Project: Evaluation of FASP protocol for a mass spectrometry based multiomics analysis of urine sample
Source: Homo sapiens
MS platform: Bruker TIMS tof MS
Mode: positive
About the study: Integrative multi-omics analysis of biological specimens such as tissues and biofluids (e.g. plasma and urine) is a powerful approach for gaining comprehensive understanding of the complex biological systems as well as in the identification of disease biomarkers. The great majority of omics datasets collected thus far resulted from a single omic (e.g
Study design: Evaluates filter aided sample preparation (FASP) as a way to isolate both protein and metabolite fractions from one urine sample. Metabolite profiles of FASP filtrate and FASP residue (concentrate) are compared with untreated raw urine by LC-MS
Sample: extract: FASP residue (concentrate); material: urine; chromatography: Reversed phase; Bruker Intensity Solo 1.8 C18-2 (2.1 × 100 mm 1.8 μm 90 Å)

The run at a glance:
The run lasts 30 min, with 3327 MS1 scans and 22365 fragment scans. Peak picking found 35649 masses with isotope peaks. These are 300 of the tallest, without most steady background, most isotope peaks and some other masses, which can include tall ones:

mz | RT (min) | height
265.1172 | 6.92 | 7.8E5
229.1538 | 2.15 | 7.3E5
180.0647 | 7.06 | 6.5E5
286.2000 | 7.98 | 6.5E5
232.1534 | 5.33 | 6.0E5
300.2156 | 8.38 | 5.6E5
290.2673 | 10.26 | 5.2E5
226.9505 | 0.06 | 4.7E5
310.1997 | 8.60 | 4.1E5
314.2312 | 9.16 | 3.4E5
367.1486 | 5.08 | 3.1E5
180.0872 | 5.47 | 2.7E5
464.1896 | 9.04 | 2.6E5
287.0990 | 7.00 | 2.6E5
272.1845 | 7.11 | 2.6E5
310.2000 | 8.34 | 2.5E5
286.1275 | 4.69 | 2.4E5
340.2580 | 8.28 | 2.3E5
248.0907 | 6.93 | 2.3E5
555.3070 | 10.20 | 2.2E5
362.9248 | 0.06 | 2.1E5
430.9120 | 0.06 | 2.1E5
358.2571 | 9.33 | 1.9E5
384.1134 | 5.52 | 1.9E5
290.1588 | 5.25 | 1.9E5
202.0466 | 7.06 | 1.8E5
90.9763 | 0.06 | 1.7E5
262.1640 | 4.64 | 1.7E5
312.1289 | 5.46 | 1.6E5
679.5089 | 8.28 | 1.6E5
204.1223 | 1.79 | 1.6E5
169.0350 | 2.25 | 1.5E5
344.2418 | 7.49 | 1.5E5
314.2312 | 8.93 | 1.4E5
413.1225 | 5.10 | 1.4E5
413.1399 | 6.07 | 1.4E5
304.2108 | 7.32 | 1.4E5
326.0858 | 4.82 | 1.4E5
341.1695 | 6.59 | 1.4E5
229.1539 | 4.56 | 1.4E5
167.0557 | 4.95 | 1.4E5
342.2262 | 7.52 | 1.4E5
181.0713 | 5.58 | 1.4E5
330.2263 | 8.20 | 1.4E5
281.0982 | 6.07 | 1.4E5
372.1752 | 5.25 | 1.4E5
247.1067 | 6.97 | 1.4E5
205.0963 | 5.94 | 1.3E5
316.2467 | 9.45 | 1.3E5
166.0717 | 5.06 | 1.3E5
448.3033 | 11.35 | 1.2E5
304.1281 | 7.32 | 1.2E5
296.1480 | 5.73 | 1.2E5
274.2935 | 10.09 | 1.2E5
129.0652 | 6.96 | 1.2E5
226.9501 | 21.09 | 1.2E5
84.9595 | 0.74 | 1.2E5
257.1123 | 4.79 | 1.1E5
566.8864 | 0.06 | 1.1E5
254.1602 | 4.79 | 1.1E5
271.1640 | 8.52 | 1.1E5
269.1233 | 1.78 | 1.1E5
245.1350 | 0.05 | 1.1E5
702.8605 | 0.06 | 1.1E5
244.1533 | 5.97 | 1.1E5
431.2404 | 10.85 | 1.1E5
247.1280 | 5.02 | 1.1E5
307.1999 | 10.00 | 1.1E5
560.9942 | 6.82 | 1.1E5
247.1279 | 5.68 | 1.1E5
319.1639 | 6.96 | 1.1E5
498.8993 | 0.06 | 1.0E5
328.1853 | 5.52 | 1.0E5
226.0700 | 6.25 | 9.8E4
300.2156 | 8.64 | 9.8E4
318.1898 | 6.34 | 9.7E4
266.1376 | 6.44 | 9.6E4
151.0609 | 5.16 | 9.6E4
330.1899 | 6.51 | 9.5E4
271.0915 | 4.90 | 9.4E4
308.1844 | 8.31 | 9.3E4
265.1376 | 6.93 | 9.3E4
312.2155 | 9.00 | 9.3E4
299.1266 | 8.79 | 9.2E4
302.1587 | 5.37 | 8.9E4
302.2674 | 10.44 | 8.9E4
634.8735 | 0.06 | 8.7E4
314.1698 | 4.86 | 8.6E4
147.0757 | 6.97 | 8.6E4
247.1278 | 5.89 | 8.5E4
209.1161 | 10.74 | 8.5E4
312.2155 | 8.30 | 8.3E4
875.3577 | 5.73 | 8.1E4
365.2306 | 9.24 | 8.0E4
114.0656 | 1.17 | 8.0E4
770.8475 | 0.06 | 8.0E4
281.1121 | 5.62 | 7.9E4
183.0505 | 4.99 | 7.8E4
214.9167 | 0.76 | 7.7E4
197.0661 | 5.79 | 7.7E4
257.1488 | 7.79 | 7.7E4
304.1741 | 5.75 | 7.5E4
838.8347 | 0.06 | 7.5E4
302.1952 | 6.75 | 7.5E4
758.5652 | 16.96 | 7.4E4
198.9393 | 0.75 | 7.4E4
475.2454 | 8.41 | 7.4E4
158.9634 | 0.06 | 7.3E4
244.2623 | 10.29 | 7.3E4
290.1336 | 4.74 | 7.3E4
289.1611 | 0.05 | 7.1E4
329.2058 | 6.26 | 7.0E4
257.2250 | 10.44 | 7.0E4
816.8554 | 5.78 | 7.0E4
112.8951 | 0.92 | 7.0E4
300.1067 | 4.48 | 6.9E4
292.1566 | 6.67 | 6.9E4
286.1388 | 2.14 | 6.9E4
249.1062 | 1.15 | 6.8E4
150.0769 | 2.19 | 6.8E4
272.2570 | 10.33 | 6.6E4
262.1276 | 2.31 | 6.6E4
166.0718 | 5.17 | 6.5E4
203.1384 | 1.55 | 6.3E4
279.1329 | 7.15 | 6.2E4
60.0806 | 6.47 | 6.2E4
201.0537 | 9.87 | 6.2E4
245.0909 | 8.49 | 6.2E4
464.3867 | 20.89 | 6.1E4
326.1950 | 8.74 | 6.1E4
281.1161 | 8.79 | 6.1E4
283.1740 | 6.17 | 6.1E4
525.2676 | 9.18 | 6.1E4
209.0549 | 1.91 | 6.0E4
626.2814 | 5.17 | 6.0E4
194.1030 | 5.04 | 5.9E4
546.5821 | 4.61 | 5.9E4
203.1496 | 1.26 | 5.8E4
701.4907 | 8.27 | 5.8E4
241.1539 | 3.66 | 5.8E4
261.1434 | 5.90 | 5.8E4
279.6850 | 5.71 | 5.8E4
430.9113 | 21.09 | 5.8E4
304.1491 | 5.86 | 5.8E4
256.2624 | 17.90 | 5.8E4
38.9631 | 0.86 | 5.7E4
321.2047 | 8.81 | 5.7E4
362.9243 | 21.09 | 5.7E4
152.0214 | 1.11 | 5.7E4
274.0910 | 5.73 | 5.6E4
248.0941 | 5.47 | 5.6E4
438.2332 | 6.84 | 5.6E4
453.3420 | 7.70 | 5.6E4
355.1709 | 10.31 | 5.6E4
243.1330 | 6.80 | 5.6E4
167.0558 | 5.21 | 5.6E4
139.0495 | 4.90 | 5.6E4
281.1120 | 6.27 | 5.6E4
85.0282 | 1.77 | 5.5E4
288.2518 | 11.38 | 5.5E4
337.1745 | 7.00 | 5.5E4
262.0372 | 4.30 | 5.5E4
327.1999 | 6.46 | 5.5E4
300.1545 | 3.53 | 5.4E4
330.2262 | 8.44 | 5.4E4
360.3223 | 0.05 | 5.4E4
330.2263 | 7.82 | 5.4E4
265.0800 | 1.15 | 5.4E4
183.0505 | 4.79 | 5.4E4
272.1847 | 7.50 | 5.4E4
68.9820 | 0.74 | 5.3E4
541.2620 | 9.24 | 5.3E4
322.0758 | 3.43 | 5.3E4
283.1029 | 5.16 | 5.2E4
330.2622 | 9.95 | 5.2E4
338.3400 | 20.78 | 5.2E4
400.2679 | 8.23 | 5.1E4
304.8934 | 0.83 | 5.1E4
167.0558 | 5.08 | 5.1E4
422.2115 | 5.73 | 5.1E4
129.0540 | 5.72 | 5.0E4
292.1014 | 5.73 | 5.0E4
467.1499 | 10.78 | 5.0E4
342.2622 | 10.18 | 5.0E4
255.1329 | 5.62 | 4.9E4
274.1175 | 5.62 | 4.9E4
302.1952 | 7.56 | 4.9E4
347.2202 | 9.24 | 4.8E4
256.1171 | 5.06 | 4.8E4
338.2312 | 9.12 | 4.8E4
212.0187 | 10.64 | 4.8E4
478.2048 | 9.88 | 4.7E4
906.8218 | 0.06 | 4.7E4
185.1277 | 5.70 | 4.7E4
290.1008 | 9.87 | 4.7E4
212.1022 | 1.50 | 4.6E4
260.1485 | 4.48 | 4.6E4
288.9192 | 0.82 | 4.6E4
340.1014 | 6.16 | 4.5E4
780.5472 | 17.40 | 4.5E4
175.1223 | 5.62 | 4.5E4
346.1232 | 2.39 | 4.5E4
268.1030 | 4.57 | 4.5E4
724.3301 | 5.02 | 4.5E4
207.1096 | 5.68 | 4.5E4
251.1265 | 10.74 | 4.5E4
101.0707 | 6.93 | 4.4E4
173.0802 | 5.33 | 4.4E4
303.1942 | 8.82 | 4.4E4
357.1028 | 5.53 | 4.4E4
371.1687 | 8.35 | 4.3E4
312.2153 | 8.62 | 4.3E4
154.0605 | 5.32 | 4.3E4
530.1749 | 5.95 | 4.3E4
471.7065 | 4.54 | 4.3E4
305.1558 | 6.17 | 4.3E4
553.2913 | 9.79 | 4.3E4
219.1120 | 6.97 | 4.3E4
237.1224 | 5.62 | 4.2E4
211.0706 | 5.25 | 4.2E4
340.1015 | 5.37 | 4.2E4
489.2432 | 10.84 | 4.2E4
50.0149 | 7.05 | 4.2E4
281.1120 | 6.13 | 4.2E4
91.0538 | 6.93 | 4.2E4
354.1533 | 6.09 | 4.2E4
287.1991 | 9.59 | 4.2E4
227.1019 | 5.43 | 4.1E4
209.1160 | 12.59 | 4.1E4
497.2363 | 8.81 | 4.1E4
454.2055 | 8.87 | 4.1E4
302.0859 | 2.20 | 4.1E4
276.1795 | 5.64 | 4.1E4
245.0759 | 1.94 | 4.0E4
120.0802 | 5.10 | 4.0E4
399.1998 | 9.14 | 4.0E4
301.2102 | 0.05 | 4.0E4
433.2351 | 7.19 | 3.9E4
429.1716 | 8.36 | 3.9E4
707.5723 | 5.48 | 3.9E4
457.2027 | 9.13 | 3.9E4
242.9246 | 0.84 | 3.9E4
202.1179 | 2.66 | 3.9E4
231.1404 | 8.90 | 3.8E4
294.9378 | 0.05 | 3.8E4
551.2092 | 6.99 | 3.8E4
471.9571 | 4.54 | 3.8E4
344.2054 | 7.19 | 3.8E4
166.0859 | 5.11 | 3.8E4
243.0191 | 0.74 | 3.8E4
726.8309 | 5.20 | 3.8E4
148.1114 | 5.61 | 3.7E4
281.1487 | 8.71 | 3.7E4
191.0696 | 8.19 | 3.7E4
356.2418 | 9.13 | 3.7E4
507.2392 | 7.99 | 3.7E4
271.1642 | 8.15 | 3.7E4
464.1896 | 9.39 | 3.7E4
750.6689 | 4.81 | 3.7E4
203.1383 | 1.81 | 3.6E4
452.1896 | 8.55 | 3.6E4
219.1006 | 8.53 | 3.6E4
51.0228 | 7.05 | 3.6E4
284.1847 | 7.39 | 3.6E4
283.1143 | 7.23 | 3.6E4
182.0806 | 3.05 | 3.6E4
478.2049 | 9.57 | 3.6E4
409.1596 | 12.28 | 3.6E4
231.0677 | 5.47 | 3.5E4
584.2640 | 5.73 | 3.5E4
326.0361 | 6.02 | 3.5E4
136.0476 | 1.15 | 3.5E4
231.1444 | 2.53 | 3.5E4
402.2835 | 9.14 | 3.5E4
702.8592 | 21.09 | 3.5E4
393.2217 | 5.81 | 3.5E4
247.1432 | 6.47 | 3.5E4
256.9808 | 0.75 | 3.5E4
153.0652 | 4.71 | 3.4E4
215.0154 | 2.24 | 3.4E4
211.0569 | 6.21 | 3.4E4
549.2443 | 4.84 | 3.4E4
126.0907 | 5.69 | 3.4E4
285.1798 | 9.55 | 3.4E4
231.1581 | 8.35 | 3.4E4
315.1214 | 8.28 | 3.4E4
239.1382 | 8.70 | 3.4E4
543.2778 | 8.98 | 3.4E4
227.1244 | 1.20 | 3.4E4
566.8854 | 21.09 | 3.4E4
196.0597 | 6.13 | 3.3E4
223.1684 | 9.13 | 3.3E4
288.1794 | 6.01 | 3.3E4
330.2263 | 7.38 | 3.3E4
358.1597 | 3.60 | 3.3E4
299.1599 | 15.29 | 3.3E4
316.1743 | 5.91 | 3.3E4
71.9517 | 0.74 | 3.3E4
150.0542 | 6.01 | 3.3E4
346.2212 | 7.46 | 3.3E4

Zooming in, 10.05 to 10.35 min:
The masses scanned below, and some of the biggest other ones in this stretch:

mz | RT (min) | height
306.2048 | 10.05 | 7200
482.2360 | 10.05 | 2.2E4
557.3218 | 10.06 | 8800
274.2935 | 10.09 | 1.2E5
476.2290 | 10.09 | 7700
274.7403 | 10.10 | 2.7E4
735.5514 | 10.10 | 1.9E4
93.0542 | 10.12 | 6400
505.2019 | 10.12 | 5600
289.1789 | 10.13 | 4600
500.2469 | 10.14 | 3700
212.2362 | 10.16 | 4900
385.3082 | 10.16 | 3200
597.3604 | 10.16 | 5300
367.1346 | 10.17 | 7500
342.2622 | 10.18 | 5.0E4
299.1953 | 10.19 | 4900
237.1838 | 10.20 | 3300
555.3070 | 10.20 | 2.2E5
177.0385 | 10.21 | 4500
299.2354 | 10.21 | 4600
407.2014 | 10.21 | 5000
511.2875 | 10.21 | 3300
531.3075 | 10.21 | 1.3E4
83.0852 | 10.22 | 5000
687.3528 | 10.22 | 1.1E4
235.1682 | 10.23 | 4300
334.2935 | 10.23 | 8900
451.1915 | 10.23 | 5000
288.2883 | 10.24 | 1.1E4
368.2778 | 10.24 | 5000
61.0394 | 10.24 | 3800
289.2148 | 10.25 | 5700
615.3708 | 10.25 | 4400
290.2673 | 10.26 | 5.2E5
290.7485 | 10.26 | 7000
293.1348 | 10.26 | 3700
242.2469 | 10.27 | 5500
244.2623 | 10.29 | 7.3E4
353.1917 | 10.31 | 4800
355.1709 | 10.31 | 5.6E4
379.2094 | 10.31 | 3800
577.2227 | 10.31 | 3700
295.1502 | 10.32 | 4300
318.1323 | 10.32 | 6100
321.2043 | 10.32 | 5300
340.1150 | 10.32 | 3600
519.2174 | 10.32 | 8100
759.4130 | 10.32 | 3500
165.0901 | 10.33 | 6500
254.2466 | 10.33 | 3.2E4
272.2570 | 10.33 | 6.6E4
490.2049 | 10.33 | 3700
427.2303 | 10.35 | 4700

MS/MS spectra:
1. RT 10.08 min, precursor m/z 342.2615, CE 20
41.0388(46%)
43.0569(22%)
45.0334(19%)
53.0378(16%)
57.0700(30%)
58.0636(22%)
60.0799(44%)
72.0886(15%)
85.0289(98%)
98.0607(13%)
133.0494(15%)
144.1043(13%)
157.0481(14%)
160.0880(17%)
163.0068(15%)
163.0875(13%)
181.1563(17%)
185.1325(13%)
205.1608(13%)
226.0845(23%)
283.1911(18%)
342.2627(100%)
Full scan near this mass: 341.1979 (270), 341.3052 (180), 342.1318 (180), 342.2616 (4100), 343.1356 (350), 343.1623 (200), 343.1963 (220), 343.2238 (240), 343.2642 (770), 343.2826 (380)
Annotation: acylcarnitine; CAR 12:1; C19H35NO4; [M+H]+. The chain is known only by its carbons and double bonds.
Annotated peaks:
  342.2627 = C19H36NO4+ (precursor)
  185.1325 = C14H17+
  160.0880 = C11H12O+•
  157.0481 = C7H9O4+
  133.0494 = C5H9O4+
  85.0289 = C4H5O2+
  60.0799 = C3H10N+
  57.0700 = C4H9+
  53.0378 = C4H5+
  45.0334 = C2H5O+
  41.0388 = C3H5+

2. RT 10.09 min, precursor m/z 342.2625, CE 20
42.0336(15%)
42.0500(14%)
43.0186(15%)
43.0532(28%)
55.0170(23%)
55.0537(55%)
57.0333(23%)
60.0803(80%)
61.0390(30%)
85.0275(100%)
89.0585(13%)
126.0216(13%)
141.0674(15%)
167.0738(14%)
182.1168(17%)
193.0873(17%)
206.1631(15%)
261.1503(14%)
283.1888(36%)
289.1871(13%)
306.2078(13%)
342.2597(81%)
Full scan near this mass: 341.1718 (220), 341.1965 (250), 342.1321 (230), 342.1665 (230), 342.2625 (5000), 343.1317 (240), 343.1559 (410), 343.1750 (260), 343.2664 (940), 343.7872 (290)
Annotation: Lipid: CAR 12:1 (C19H35NO4, [M+H]+). Double-bond position and branching are not determined.
Annotated peaks:
  342.2597 = C19H36NO4+ (precursor)
  283.1888 = C16H27O4+ (C3H9N lost)
  182.1168 = C10H16NO2+
  85.0275 = C4H5O2+
  60.0803 = C3H10N+
  57.0333 = C3H5O+
  55.0537 = C4H7+
  55.0170 = C3H3O+
  43.0532 = C3H7+
  43.0186 = C2H3O+
  42.0336 = C2H4N+

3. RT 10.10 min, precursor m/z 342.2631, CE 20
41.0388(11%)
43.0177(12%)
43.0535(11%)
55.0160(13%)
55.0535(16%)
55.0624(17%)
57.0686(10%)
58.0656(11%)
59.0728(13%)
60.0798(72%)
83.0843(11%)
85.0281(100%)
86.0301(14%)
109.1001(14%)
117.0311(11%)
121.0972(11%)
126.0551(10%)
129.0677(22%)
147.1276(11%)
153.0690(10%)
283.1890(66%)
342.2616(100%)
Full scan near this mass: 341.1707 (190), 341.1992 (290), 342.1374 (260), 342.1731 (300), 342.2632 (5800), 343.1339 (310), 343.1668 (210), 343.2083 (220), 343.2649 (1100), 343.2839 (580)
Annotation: [M+H]+ of CAR 12:1, C19H35NO4 (rule-based lipid annotation).
Annotated peaks:
  342.2616 = C19H36NO4+ (precursor)
  283.1890 = C16H27O4+ (C3H9N lost)
  153.0690 = C12H9+
  126.0551 = C6H8NO2+
  109.1001 = C8H13+
  85.0281 = C4H5O2+
  83.0843 = C6H11+
  60.0798 = C3H10N+
  58.0656 = C3H8N+
  55.0535 = C4H7+
  43.0535 = C3H7+
  43.0177 = C2H3O+
  41.0388 = C3H5+

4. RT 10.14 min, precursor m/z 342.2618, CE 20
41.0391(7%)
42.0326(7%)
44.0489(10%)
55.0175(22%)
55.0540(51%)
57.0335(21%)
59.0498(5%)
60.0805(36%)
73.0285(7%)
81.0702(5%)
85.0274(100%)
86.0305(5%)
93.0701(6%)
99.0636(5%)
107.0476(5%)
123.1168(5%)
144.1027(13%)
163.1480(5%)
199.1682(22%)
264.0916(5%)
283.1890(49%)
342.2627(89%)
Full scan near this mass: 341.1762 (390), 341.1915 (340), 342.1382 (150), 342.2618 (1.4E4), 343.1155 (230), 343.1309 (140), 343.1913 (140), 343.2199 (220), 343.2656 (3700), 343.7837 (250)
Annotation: acylcarnitine; CAR 12:1; C19H35NO4; [M+H]+.
Annotated peaks:
  342.2627 = C19H36NO4+ (precursor)
  283.1890 = C16H27O4+ (C3H9N lost)
  199.1682 = C12H23O2+
  163.1480 = C12H19+
  123.1168 = C9H15+
  93.0701 = C7H9+
  85.0274 = C4H5O2+
  81.0702 = C6H9+
  73.0285 = C3H5O2+
  60.0805 = C3H10N+
  59.0498 = C3H7O+
  57.0335 = C3H5O+
  55.0540 = C4H7+
  55.0175 = C3H3O+
  44.0489 = C2H6N+
  41.0391 = C3H5+

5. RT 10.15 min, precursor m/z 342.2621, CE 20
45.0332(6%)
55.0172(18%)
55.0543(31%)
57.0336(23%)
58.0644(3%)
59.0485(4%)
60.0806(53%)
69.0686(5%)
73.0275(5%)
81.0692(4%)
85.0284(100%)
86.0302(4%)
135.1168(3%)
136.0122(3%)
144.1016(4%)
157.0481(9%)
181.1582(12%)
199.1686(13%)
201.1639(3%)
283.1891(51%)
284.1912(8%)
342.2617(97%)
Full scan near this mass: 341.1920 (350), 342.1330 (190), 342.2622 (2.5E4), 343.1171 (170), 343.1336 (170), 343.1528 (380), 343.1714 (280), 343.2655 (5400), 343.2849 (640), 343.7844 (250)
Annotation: Level 3: CAR 12:1 | C19H35NO4 | [M+H]+.
Annotated peaks:
  342.2617 = C19H36NO4+ (precursor)
  283.1891 = C16H27O4+ (C3H9N lost)
  199.1686 = C12H23O2+
  181.1582 = C12H21O+
  157.0481 = C7H9O4+
  144.1016 = C7H14NO2+
  85.0284 = C4H5O2+
  73.0275 = C3H5O2+
  69.0686 = C5H9+
  60.0806 = C3H10N+
  59.0485 = C3H7O+
  57.0336 = C3H5O+
  55.0543 = C4H7+
  55.0172 = C3H3O+
  45.0332 = C2H5O+

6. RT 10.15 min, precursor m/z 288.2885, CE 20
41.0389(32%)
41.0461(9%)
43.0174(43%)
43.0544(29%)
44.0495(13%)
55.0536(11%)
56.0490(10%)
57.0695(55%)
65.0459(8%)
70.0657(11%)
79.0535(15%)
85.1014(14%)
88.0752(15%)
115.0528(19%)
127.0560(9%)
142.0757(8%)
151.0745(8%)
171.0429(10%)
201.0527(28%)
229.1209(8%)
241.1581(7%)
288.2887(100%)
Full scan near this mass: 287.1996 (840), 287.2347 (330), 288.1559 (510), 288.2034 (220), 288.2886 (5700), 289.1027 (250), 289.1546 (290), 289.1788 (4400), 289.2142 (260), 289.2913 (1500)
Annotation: The ion is C17H38NO2+.
Candidates for C17H34O2 [M+NH4]+, with the chance of each:
  0.24 FA 17:0, CCCCCCCCCCCCCCCCC(=O)O
  0.23 Methyl hexadecanoate, CCCCCCCCCCCCCCCC(=O)OC
  0.53 other
Annotated peaks:
  288.2887 = C17H38NO2+ (precursor)
  88.0752 = C4H10NO+
  85.1014 = C6H13+
  79.0535 = C6H7+
  70.0657 = C4H8N+
  57.0695 = C4H9+
  56.0490 = C3H6N+
  55.0536 = C4H7+
  44.0495 = C2H6N+
  43.0544 = C3H7+
  43.0174 = C2H3O+
  41.0389 = C3H5+

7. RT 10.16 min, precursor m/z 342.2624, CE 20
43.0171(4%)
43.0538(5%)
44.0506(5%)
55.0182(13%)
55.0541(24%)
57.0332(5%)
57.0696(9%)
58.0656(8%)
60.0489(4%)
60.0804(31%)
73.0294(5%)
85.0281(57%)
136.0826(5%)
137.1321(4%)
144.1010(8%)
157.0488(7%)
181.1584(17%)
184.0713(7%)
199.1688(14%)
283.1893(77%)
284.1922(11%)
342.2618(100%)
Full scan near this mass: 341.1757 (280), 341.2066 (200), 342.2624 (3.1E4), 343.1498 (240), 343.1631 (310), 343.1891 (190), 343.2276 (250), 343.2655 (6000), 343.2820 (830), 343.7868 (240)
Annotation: Level 3: CAR 12:1 | C19H35NO4 | [M+H]+. The chain is known only by its carbons and double bonds.
Annotated peaks:
  342.2618 = C19H36NO4+ (precursor)
  283.1893 = C16H27O4+ (C3H9N lost)
  199.1688 = C12H23O2+
  181.1584 = C12H21O+
  157.0488 = C7H9O4+
  144.1010 = C7H14NO2+
  137.1321 = C10H17+
  85.0281 = C4H5O2+
  60.0804 = C3H10N+
  58.0656 = C3H8N+
  57.0696 = C4H9+
  57.0332 = C3H5O+
  55.0541 = C4H7+
  55.0182 = C3H3O+
  43.0538 = C3H7+
  43.0171 = C2H3O+

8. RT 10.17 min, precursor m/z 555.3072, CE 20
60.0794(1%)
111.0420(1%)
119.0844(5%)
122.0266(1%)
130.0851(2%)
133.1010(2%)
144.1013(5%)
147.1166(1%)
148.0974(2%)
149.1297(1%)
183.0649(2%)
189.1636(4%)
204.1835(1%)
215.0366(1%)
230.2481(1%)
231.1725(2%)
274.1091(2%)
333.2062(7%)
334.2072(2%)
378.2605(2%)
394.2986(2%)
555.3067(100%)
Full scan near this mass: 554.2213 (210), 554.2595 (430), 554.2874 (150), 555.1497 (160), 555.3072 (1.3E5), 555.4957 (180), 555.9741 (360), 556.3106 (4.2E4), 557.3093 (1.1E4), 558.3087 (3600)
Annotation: By mass alone: 147.1166 C11H15+, 144.1013 C7H14NO2+, 133.1010 C10H13+. No confident formula. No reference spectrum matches.

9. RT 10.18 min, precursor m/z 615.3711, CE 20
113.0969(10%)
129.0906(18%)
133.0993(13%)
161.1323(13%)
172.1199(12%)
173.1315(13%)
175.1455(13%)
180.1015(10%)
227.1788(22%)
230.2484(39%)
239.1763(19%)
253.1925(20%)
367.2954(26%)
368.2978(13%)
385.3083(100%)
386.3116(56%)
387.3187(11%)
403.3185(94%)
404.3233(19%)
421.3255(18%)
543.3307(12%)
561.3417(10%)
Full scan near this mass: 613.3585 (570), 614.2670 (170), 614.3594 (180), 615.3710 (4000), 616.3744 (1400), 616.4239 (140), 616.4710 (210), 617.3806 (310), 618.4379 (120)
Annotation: Ion C32H55O11+, likely [M+H]+ of C32H54O11; structure open.

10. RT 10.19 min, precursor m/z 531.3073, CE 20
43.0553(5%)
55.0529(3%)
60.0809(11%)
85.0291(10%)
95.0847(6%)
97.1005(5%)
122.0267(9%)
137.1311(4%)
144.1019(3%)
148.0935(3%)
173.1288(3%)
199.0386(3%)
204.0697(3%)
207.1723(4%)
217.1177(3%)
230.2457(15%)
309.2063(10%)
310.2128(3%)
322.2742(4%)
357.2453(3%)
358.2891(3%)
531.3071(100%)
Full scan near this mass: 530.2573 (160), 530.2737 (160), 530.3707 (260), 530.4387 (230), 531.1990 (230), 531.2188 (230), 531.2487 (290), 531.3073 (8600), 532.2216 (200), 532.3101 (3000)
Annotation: By mass alone: 144.1019 C7H14NO2+, 97.1005 C7H13+, 95.0847 C7H11+, 60.0809 C3H10N+. No confident formula. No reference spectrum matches.

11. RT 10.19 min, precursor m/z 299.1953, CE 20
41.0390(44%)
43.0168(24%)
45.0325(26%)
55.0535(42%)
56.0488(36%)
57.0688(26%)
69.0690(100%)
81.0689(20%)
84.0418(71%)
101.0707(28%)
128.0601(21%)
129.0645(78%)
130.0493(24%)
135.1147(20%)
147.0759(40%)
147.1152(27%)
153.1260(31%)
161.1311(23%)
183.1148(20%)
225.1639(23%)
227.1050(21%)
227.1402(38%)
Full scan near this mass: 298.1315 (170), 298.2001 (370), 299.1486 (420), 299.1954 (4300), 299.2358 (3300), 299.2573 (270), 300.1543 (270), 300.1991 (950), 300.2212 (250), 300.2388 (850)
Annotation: Ion formula probably C15H27N2O4+. The spectrum may be mixed.
Annotated peaks:
  161.1311 = C12H17+
  153.1260 = C10H17O+
  147.0759 = C5H11N2O3+
  130.0493 = C5H8NO3+
  129.0645 = C5H9N2O2+
  101.0707 = C4H9N2O+
  81.0689 = C6H9+
  69.0690 = C5H9+
  57.0688 = C4H9+
  56.0488 = C3H6N+
  55.0535 = C4H7+
  45.0325 = C2H5O+
  43.0168 = C2H3O+
  41.0390 = C3H5+

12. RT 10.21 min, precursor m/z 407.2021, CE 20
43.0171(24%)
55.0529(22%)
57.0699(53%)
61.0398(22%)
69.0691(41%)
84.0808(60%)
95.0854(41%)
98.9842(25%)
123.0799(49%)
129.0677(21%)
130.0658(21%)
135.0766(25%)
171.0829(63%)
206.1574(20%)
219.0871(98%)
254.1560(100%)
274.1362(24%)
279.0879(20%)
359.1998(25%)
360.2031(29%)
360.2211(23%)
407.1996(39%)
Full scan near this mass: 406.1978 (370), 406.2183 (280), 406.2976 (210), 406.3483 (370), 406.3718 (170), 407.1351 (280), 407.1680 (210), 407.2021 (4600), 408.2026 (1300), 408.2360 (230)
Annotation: Neutral losses: CH4S to 359.1998. By mass alone: 123.0799 C8H11O+, 95.0854 C7H11+, 84.0808 C5H10N+, 69.0691 C5H9+, 57.0699 C4H9+, 43.0171 C2H3O+. Commonly read as 84.0808 (lysine or pipecolate immonium), though other structures fit. No confident formula. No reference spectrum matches.

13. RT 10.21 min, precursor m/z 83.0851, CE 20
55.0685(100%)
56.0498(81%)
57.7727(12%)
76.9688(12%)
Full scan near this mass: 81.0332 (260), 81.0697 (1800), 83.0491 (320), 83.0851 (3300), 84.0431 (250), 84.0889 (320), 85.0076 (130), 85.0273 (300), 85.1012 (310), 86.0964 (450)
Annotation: Ion formula probably C6H11+. May be an in-source fragment. Some main peaks are unassigned, so the spectrum may be mixed.

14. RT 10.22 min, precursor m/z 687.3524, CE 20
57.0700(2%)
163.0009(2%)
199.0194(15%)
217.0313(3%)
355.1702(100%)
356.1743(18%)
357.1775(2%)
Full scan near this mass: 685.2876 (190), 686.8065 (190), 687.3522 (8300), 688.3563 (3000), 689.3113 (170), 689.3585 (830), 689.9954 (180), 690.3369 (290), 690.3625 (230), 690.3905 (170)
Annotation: Ion formula probably C32H56NaO14+.
Annotated peaks:
  355.1702 = C16H28NaO7+

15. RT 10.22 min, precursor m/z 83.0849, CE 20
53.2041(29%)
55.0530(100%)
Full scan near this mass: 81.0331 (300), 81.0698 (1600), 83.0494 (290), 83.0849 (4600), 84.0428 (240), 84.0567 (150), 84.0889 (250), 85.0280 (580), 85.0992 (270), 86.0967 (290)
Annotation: Ion formula probably C6H11+. May be an in-source fragment.

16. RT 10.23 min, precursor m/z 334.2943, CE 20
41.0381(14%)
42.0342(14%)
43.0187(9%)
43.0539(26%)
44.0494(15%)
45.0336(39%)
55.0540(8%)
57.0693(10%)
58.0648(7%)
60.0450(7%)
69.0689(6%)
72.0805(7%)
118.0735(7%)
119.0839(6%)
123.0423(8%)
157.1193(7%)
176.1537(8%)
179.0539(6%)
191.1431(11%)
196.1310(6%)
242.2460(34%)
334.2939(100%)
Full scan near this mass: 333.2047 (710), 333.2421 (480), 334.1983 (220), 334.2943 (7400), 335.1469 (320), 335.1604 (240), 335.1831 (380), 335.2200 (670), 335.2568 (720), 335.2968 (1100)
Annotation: Ranked ion formulas (unconfirmed): C18H40NO4+, score 0.61. If C18H40NO4+: fragment formulas: 242.2460 C15H32NO+, 69.0689 C5H9+, 57.0693 C4H9+, 55.0540 C4H7+, 45.0336 C2H5O+, 43.0539 C3H7+, 41.0381 C3H5+. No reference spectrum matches.

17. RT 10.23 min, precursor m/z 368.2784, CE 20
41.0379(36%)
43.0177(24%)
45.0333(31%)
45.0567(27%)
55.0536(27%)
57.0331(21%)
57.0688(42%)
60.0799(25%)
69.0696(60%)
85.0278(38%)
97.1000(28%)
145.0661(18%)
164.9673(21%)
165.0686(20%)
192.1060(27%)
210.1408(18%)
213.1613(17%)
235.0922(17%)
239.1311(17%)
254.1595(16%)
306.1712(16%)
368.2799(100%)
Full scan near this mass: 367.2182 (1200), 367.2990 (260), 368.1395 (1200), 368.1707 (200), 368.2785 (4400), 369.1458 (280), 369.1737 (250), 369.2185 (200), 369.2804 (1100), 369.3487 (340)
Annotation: Ion formula probably C21H38NO4+.
Annotated peaks:
  368.2799 = C21H38NO4+ (precursor)
  165.0686 = C13H9+
  97.1000 = C7H13+
  85.0278 = C4H5O2+
  69.0696 = C5H9+
  60.0799 = C3H10N+
  57.0688 = C4H9+
  57.0331 = C3H5O+
  55.0536 = C4H7+
  45.0333 = C2H5O+
  43.0177 = C2H3O+
  41.0379 = C3H5+

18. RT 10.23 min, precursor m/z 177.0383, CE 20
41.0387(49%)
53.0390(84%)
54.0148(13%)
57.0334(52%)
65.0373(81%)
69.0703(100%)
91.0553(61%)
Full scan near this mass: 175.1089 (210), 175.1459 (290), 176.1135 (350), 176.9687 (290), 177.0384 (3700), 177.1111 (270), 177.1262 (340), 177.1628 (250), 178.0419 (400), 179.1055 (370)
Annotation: Ion formula probably C6H9O6+.
Annotated peaks:
  57.0334 = C3H5O+
  53.0390 = C4H5+
  41.0387 = C3H5+

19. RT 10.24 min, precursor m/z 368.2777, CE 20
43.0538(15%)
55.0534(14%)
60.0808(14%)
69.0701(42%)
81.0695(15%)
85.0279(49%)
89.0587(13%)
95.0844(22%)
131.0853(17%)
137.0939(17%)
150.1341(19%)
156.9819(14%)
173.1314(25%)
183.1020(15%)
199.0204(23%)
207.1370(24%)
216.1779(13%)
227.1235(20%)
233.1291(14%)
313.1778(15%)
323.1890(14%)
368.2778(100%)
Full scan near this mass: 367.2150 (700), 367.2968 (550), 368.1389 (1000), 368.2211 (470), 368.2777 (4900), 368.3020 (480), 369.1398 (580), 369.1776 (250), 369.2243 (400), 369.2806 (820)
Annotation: [M+H]+ of CAR 14:2, C21H37NO4 (rule-based lipid annotation). The chain is known only by its carbons and double bonds.
Annotated peaks:
  368.2778 = C21H38NO4+ (precursor)
  207.1370 = C13H19O2+
  173.1314 = C13H17+
  131.0853 = C10H11+
  95.0844 = C7H11+
  85.0279 = C4H5O2+
  81.0695 = C6H9+
  69.0701 = C5H9+
  60.0808 = C3H10N+
  55.0534 = C4H7+
  43.0538 = C3H7+

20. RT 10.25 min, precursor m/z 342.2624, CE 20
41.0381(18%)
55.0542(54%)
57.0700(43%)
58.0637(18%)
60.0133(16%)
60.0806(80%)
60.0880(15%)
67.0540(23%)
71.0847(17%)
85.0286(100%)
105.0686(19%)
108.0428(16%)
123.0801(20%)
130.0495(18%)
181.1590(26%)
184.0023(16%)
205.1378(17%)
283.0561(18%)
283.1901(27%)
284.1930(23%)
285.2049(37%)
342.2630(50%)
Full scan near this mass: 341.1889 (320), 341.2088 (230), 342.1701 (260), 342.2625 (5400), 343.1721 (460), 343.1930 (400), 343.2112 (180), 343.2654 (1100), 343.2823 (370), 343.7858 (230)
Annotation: acylcarnitine; CAR 12:1; C19H35NO4; [M+H]+. Double-bond position and branching are not determined.
Annotated peaks:
  342.2630 = C19H36NO4+ (precursor)
  285.2049 = C16H29O4+ (C3H7N lost)
  283.1901 = C16H27O4+ (C3H9N lost)
  130.0495 = C5H8NO3+
  123.0801 = C8H11O+
  105.0686 = C8H9+
  85.0286 = C4H5O2+
  71.0847 = C5H11+
  67.0540 = C5H7+
  60.0806 = C3H10N+
  57.0700 = C4H9+
  55.0542 = C4H7+
  41.0381 = C3H5+

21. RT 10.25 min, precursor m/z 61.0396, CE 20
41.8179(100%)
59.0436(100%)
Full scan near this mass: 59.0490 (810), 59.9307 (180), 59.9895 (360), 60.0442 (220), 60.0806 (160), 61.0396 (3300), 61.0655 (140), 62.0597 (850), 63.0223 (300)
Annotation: Ion formula probably CH5N2O+. This scan alone may not settle the call. Some main peaks are unassigned, so the spectrum may be mixed.

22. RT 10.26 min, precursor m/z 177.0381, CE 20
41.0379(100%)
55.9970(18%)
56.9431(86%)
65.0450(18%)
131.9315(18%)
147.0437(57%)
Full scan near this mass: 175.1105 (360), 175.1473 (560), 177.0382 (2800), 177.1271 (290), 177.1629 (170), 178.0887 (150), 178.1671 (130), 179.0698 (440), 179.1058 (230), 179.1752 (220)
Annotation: Ion formula probably C6H9O6+. This scan alone may not settle the call. Some main peaks are unassigned, so the spectrum may be mixed.

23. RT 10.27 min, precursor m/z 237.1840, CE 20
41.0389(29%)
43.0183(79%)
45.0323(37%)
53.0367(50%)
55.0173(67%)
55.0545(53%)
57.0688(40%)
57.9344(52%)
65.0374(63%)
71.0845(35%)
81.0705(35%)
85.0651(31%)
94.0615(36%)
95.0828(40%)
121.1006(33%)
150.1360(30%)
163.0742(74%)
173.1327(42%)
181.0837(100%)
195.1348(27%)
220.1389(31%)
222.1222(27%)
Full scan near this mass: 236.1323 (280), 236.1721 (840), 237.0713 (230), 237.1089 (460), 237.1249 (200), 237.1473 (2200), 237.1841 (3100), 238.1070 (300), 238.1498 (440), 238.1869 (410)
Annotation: Ion formula probably C15H25O2+. The spectrum may be mixed.

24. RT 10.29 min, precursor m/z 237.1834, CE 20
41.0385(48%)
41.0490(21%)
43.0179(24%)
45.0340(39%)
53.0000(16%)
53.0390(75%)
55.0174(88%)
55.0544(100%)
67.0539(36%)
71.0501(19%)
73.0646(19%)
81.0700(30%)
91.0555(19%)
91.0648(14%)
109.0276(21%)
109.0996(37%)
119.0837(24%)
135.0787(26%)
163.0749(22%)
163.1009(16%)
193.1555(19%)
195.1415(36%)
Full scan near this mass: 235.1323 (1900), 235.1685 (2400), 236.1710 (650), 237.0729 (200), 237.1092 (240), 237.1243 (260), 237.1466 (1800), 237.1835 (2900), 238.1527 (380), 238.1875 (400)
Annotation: The ion is C15H25O2+.
Annotated peaks:
  109.0276 = C6H5O2+
  81.0700 = C6H9+
  73.0646 = C4H9O+
  67.0539 = C5H7+
  55.0544 = C4H7+
  55.0174 = C3H3O+
  53.0390 = C4H5+
  45.0340 = C2H5O+
  43.0179 = C2H3O+
  41.0385 = C3H5+

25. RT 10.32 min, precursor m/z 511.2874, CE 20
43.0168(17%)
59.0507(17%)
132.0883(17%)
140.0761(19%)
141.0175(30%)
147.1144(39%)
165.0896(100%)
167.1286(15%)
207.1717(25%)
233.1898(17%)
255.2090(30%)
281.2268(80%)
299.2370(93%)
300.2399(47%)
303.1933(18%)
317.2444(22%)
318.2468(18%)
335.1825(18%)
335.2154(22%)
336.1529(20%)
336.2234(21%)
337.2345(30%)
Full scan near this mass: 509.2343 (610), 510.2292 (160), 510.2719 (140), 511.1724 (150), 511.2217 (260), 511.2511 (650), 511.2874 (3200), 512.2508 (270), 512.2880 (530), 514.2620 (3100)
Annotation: By mass alone: 167.1286 C8H15N4+. No confident formula. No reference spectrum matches.

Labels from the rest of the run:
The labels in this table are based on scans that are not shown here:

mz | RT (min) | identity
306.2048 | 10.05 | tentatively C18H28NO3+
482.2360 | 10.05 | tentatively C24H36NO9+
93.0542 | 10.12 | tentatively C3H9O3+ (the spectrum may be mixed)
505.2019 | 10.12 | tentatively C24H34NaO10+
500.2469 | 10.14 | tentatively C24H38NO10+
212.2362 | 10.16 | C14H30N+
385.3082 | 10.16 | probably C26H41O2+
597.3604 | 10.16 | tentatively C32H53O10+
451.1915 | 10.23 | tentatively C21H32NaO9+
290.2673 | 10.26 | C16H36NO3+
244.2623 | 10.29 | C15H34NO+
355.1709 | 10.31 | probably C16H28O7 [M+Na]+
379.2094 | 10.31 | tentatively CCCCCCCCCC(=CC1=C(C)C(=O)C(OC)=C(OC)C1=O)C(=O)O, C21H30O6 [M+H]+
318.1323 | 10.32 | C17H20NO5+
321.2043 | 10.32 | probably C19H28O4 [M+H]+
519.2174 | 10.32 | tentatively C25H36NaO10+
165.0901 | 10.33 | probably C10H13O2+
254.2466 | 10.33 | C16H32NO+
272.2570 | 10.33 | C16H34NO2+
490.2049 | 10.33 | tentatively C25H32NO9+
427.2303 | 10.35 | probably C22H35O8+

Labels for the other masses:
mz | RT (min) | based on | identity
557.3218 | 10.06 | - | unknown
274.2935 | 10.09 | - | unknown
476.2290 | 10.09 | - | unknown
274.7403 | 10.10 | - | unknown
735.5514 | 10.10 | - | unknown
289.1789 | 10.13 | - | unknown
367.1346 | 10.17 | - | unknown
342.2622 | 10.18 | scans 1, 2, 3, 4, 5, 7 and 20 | CAR 12:1, C19H35NO4 [M+H]+
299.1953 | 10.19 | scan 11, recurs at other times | tentatively C15H27N2O4+ (the spectrum may be mixed) (perhaps background, or a peak's tail)
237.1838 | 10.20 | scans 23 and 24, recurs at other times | tentatively C15H25O2+ (the spectrum may be mixed) (perhaps background, or a peak's tail)
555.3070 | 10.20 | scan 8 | unknown
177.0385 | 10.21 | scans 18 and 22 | tentatively C6H9O6+
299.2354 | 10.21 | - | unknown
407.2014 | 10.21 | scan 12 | unknown
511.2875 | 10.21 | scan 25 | unknown
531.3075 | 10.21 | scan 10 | unknown
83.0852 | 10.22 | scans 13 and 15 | tentatively C6H11+ (the spectrum may be mixed)
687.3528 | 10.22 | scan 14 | tentatively C32H56NaO14+
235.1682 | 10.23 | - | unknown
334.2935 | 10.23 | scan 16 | unknown
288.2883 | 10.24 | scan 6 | C17H38NO2+
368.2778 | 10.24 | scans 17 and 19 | CAR 14:2, C21H37NO4 [M+H]+
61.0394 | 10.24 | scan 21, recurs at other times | tentatively CH5N2O+ (the spectrum may be mixed) (perhaps background, or a peak's tail)
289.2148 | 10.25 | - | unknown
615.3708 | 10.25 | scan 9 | probably C32H54O11 [M+H]+
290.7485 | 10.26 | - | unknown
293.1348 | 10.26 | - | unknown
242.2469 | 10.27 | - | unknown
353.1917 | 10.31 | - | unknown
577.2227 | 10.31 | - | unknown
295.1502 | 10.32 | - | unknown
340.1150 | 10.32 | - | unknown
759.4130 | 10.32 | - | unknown